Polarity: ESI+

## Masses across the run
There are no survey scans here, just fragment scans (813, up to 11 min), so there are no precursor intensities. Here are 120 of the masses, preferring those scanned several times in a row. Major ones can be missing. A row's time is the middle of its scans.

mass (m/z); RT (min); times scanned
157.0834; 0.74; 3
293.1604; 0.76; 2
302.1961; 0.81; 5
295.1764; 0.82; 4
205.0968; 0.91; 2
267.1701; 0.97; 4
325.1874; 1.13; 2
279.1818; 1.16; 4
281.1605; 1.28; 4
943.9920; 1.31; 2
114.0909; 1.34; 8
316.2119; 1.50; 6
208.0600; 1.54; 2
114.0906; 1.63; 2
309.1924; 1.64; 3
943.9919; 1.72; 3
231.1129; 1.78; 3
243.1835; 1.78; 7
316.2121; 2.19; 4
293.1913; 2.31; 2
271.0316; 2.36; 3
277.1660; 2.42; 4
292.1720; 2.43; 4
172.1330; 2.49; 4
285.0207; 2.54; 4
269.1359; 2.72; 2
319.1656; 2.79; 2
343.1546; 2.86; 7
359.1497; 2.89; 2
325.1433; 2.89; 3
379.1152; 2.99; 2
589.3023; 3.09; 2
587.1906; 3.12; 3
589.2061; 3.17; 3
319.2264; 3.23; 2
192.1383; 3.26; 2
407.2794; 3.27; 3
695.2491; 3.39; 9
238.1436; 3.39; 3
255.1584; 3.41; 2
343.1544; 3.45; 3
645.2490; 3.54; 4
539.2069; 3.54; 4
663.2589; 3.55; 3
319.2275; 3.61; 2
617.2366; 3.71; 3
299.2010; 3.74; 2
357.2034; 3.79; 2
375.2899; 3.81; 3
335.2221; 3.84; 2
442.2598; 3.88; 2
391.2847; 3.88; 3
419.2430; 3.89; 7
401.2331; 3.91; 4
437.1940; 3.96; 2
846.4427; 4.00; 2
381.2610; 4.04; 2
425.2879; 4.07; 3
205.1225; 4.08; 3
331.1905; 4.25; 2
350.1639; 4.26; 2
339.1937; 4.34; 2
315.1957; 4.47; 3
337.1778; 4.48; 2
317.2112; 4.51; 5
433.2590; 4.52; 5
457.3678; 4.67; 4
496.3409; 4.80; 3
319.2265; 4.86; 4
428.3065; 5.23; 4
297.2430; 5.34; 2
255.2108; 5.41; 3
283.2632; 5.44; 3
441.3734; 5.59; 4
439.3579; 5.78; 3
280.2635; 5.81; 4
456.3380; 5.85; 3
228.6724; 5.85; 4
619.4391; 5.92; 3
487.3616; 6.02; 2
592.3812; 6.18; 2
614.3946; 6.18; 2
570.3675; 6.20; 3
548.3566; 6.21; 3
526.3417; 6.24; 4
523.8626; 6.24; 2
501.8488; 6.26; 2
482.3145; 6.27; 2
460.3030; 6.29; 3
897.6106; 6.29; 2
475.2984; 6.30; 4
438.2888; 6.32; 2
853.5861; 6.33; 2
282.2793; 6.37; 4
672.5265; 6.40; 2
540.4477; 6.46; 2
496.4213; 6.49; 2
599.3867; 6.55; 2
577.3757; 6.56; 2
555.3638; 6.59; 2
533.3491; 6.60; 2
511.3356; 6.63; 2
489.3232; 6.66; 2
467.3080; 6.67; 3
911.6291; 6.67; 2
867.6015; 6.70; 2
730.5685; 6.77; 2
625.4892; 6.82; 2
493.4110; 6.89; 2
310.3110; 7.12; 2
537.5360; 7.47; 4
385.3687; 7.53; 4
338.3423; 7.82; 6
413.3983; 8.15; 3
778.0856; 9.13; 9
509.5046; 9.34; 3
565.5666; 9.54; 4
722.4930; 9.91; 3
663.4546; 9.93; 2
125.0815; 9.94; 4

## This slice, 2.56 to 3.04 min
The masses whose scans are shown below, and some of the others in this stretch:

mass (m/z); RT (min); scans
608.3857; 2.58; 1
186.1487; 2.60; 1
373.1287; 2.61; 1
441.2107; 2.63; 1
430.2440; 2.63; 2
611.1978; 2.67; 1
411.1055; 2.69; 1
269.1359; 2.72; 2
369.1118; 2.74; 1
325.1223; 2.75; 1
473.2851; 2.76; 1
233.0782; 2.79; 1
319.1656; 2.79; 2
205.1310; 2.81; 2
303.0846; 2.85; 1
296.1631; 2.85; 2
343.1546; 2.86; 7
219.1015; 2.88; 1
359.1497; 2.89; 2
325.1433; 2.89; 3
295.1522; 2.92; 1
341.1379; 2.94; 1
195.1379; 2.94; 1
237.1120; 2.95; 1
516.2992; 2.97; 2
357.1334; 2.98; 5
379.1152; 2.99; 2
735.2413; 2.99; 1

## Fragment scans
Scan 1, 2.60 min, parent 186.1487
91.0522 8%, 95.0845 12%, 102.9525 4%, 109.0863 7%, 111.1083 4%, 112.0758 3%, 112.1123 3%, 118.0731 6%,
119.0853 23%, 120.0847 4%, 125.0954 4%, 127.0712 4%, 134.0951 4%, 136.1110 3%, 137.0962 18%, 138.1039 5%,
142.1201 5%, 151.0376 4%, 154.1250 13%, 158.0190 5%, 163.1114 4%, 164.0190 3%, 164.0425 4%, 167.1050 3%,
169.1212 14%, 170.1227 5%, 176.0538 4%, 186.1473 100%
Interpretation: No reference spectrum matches. No formula scored well. Neutral losses: NH3 to 169.1212, C3H9NO2 to 95.0845. By mass alone: 112.1123 C7H14N+, 112.0758 C6H10NO+.

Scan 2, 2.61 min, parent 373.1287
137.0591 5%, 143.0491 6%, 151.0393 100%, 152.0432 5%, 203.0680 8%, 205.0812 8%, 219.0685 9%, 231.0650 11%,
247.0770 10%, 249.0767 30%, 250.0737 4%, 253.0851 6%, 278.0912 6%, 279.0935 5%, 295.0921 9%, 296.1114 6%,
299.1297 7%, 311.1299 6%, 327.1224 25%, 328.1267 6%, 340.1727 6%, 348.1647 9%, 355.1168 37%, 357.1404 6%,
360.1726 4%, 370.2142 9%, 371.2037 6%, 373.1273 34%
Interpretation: Ion formula C20H21O7+; adduct and structure open.
Peak assignments:
- m/z 373.1273 C20H21O7+ (precursor)
- m/z 355.1168 C20H19O6+ (loss of H2O)
- m/z 327.1224 C19H19O5+ (loss of CH2O2)
- m/z 253.0851 C16H13O3+ (loss of C4H8O4)
- m/z 249.0767 C13H13O5+ (loss of C7H8O2)
- m/z 231.0650 C13H11O4+ (loss of C7H10O3)
- m/z 151.0393 C8H7O3+
- m/z 143.0491 C10H7O+
- m/z 137.0591 C8H9O2+

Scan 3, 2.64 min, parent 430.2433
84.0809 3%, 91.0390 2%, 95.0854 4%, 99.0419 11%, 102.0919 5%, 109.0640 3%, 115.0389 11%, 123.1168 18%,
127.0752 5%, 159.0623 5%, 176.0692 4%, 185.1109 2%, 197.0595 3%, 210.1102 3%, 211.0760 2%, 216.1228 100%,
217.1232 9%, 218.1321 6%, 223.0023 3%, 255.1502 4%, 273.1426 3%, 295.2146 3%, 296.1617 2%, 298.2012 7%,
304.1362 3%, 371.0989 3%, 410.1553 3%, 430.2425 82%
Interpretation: [M+H]+ of C21H35NO8, probably COC(=O)CCC(=O)OCCN1C(C)(C)CC(OC(=O)CCC(=O)OC)CC1(C)C.
Peak assignments:
- m/z 430.2425 C21H36NO8+ (precursor)
- m/z 298.2012 C16H28NO4+ (loss of C5H8O4)
- m/z 216.1228 C10H18NO4+
- m/z 127.0752 C7H11O2+
- m/z 123.1168 C9H15+
- m/z 115.0389 C5H7O3+
- m/z 102.0919 C5H12NO+
- m/z 95.0854 C7H11+
Candidates for C21H35NO8 [M+H]+, with the chance of each:
- COC(=O)CCC(=O)OCCN1C(C)(C)CC(OC(=O)CCC(=O)OC)CC1(C)C (0.74)
- none of these (0.26)

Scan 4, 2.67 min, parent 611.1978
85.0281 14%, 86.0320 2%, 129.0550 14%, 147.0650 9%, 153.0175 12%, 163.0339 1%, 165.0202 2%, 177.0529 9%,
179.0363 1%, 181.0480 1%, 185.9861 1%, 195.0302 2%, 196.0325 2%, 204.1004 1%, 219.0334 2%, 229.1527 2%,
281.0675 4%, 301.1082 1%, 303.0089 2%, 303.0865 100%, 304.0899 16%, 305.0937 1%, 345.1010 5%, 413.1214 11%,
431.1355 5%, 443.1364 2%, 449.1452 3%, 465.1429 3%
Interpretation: [M+H]+ of C28H34O15: Neohesperidin, COc1ccc(C2CC(=O)c3c(O)cc(OC4OC(CO)C(O)C(O)C4OC4OC(C)C(O)C(O)C4O)cc3O2)cc1O, or an isomer much like it.
Peak assignments:
- m/z 413.1214 C22H21O8+ (loss of C6H14O7)
- m/z 303.0865 C16H15O6+
- m/z 153.0175 C7H5O4+
- m/z 147.0650 C6H11O4+
- m/z 129.0550 C6H9O3+
- m/z 85.0281 C4H5O2+

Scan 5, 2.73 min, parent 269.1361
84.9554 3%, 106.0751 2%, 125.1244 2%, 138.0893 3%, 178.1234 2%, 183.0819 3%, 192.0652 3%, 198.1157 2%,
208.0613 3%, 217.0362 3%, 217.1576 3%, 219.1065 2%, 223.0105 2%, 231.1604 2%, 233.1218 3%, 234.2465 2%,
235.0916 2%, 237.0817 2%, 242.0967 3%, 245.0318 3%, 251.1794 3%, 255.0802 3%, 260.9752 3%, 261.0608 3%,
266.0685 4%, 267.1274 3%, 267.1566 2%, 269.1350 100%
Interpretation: Tentative composition C12H22NaO5+. Another ion of the same compound would help confirm this.

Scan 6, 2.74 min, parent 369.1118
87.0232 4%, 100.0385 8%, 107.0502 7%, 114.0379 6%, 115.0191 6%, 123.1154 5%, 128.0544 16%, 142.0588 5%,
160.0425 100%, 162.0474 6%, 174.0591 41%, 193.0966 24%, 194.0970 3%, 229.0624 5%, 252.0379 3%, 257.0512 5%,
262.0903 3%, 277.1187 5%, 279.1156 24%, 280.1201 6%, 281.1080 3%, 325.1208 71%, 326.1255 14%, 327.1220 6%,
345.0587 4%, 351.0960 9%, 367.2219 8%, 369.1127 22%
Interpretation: Tentatively Penicilloic V Acid, CC1(C)SC(C(NC(=O)COc2ccccc2)C(=O)O)NC1C(=O)O (C16H20N2O6S, [M+H]+).
Peak assignments:
- m/z 369.1127 C16H21N2O6S+ (precursor)
- m/z 325.1208 C15H21N2O4S+ (loss of CO2)
- m/z 279.1156 C14H19N2O2S+ (loss of C2H2O4)
- m/z 277.1187 C14H17N2O4+ (loss of C2H4O2S)
- m/z 193.0966 C10H13N2O2+ (loss of C6H8O4S)
- m/z 174.0591 C7H12NO2S+ (loss of C9H9NO4)
- m/z 160.0425 C6H10NO2S+
- m/z 114.0379 C5H8NS+
- m/z 100.0385 C4H6NO2+
Candidates for C16H20N2O6S [M+H]+, with the chance of each:
- Penicilloic V Acid, CC1(C)SC(C(NC(=O)COc2ccccc2)C(=O)O)NC1C(=O)O (0.65)
- none of these (0.35)

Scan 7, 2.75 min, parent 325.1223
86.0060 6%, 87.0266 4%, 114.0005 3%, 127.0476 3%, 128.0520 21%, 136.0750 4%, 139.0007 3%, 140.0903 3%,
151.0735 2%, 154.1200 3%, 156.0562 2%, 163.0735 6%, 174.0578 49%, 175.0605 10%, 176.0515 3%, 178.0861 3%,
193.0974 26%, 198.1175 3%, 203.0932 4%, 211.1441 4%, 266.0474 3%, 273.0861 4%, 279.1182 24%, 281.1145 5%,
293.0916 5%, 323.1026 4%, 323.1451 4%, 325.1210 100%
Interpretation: Tentative composition C15H21N2O4S+.
Peak assignments:
- m/z 325.1210 C15H21N2O4S+ (precursor)
- m/z 266.0474 C12H12NO4S+ (loss of C3H9N)
- m/z 211.1441 C11H19N2O2+ (loss of C4H2O2S)
- m/z 193.0974 C10H13N2O2+ (loss of C5H8O2S)
- m/z 178.0861 C10H12NO2+ (loss of C5H9NO2S)
- m/z 174.0578 C7H12NO2S+ (loss of C8H9NO2)
- m/z 136.0750 C8H10NO+ (loss of C7H11NO3S)
- m/z 128.0520 C6H10NS+ (loss of C9H11NO4)
- m/z 114.0005 C4H4NOS+
- m/z 87.0266 C4H7S+
- m/z 86.0060 C3H4NS+

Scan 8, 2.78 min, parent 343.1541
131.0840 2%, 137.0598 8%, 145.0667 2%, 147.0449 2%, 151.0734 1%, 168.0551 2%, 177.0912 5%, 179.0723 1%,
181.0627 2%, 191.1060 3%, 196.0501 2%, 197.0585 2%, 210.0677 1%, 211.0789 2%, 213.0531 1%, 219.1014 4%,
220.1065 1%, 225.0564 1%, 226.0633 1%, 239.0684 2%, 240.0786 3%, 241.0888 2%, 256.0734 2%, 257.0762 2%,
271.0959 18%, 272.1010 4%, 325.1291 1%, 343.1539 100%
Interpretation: Ion formula C20H23O5+; adduct and structure open.
Peak assignments:
- m/z 343.1539 C20H23O5+ (precursor)
- m/z 271.0959 C16H15O4+ (loss of C4H8O)
- m/z 240.0786 C15H12O3+•
- m/z 219.1014 C13H15O3+ (loss of C7H8O2)
- m/z 191.1060 C12H15O2+ (loss of C8H8O3)
- m/z 177.0912 C11H13O2+ (loss of C9H10O3)
- m/z 147.0449 C9H7O2+ (loss of C11H16O3)
- m/z 137.0598 C8H9O2+

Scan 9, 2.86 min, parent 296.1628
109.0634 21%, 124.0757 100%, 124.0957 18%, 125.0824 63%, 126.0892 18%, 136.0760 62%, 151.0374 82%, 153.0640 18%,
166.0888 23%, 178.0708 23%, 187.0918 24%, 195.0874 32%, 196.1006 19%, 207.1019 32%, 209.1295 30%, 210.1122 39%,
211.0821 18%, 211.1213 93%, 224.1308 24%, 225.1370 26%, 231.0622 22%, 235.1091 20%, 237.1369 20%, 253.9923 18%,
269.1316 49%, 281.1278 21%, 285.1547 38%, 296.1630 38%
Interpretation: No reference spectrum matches. No formula scored well. By mass alone: 136.0760 C8H10NO+, 125.0824 C5H9N4+, 124.0757 C7H10NO+.

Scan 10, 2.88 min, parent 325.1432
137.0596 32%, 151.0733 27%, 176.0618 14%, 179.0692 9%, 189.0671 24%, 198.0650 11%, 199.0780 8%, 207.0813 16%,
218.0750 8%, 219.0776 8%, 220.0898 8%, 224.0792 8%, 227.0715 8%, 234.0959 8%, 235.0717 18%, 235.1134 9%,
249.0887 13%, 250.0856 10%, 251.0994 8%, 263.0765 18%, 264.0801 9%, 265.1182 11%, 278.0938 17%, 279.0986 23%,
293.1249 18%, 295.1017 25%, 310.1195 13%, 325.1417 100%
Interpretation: Ion C20H21O4+, likely [M+H]+ of C20H20O4; structure open.

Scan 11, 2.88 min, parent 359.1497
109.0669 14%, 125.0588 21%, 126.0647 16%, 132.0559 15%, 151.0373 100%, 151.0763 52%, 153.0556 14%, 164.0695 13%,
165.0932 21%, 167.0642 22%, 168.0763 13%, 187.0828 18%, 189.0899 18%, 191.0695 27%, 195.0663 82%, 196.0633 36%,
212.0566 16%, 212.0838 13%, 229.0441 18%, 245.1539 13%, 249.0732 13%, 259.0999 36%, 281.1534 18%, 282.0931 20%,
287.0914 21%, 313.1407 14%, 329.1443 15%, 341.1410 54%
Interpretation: Tentative composition C20H23O6+.

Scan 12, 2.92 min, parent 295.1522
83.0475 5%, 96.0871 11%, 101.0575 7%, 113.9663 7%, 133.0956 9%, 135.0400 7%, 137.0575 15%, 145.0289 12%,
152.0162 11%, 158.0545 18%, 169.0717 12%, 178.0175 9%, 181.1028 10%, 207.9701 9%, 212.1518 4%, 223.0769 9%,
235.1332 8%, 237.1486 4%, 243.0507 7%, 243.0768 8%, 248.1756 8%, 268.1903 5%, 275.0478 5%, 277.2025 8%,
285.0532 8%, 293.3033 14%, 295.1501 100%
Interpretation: Tentative composition C14H24NaO5+. Another ion of the same compound would help confirm this.

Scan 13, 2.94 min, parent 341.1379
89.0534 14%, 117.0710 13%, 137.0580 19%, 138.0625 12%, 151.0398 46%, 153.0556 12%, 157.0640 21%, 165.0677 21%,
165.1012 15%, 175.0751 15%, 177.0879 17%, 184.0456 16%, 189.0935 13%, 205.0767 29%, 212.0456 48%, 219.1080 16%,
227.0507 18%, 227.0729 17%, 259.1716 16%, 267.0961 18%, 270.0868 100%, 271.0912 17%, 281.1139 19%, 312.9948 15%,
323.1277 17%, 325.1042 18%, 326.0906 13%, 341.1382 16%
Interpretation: Tentative composition C20H21O5+.

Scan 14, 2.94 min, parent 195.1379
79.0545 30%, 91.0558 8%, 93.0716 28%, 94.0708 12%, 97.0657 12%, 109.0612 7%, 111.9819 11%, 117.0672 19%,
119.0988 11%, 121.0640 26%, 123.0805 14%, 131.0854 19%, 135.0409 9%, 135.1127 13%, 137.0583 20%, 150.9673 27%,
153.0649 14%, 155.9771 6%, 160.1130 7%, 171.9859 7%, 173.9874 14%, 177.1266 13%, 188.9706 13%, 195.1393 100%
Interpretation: Ion formula C12H19O2+; adduct and structure open.

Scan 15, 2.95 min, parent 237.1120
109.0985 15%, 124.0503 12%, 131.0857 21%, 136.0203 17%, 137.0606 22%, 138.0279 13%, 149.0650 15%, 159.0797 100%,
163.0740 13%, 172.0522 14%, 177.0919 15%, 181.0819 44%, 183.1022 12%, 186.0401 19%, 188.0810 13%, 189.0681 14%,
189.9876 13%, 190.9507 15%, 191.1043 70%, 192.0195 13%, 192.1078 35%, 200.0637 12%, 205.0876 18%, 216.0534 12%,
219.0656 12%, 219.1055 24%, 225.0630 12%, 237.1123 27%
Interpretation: Ion formula C13H17O4+; adduct and structure open. Some main peaks are unassigned, so the spectrum may be mixed.

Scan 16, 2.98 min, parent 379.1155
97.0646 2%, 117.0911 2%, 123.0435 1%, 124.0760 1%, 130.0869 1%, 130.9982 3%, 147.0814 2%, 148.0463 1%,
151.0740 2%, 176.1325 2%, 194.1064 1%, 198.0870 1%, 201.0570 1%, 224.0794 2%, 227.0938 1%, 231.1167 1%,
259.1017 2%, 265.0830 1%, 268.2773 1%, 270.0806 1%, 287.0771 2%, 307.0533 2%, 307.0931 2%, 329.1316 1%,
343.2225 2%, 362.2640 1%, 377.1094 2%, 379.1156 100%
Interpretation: Tentative composition C20H20NaO6+. Another ion of the same compound would help confirm this.

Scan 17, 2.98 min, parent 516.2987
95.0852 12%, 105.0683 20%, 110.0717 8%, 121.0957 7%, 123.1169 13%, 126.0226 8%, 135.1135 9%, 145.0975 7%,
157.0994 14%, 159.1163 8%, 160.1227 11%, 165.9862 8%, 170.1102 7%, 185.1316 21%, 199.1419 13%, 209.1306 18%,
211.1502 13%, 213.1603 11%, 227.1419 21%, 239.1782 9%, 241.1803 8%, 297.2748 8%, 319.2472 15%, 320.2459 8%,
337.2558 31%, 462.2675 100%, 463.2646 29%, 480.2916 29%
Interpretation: Ion formula C26H46NO7S+; adduct and structure open.
Peak assignments:
- m/z 462.2675 C26H40NO4S+ (loss of 3 H2O)
- m/z 337.2558 C21H37OS+ (loss of C5H9NO6)
- m/z 319.2472 C17H35O5+ (loss of C9H11NO2S)
- m/z 241.1803 C14H25O3+
- m/z 185.1316 C14H17+
- m/z 159.1163 C12H15+
- m/z 126.0226 C2H8NO3S+
- m/z 123.1169 C9H15+
- m/z 95.0852 C7H11+
Candidates for C26H45NO7S [M+H]+, with the chance of each:
- CC(CCC(=O)NCCS(=O)(=O)O)C1CCC2C3(O)CCC4CC(O)CCC4(C)C3CC(O)C12C (0.05)
- taurohyocholic acid, CC(CCC(=O)NCCS(=O)(=O)O)C1CCC2C3C(O)C(O)C4CC(O)CCC4(C)C3CCC12C (0.04)
- Taurocholic acid, CC(CCC(=O)NCCS(=O)(=O)O)C1CCC2C3C(O)CC4CC(O)CCC4(C)C3CC(O)C12C (0.03)
- none of these (0.88)

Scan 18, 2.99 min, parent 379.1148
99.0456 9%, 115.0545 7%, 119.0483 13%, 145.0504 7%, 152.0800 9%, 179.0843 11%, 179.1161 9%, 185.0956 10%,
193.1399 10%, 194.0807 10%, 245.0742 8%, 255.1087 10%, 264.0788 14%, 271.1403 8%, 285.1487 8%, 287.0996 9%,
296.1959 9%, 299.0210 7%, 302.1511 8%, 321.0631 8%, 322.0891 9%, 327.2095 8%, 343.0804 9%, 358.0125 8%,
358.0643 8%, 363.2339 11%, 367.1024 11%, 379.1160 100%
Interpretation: Tentative composition C20H20NaO6+. Another ion of the same compound would help confirm this.

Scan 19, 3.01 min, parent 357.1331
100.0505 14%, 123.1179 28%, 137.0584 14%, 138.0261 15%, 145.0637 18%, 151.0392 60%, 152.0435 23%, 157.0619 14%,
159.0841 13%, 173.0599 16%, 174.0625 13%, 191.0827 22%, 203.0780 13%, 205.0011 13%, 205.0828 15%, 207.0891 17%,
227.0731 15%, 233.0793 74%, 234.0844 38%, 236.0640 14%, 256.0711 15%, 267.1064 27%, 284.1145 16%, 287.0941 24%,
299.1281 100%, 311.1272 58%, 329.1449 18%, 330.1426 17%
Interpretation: Ion C20H21O6+, likely [M+H]+ of C20H20O6; structure open.

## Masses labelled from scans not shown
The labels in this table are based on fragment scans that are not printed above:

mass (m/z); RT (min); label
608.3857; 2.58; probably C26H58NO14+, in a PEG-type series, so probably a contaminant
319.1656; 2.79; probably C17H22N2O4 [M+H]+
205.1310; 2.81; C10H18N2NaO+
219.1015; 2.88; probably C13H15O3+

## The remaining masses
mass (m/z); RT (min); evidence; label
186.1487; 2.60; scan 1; unknown
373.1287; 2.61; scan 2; C20H21O7+
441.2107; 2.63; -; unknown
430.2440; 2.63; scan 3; likely COC(=O)CCC(=O)OCCN1C(C)(C)CC(OC(=O)CCC(=O)OC)CC1(C)C, C21H35NO8 [M+H]+, usually a lab contaminant
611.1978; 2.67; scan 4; Neohesperidin or an isomer, C28H34O15 [M+H]+
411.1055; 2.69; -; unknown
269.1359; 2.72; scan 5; tentatively C12H22NaO5+
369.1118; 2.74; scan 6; tentatively Penicilloic V Acid, C16H20N2O6S [M+H]+
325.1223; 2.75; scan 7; tentatively C15H21N2O4S+
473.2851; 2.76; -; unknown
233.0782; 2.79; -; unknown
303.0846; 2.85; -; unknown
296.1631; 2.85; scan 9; unknown
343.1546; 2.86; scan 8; C20H23O5+
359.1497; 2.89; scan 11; tentatively C20H23O6+
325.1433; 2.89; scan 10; probably C20H20O4 [M+H]+
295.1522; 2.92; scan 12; tentatively C14H24NaO5+
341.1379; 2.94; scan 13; tentatively C20H21O5+
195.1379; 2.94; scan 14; probably C12H19O2+
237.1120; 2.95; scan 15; probably C13H17O4+ (the spectrum may be mixed)
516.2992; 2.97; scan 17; C26H46NO7S+
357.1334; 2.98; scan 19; probably C20H20O6 [M+H]+
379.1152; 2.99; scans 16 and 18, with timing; probably [M+Na]+ of the molecule that gives 357.1334 (C20H20O6)
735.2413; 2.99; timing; probably [2M+Na]+ of the molecule that gives 357.1334 (C20H20O6)

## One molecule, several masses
- At 2.98 min, 3 masses probably come from one molecule, C20H20O6: 357.1334 [M+H]+, 379.1152 [M+Na]+ and 735.2413 [2M+Na]+.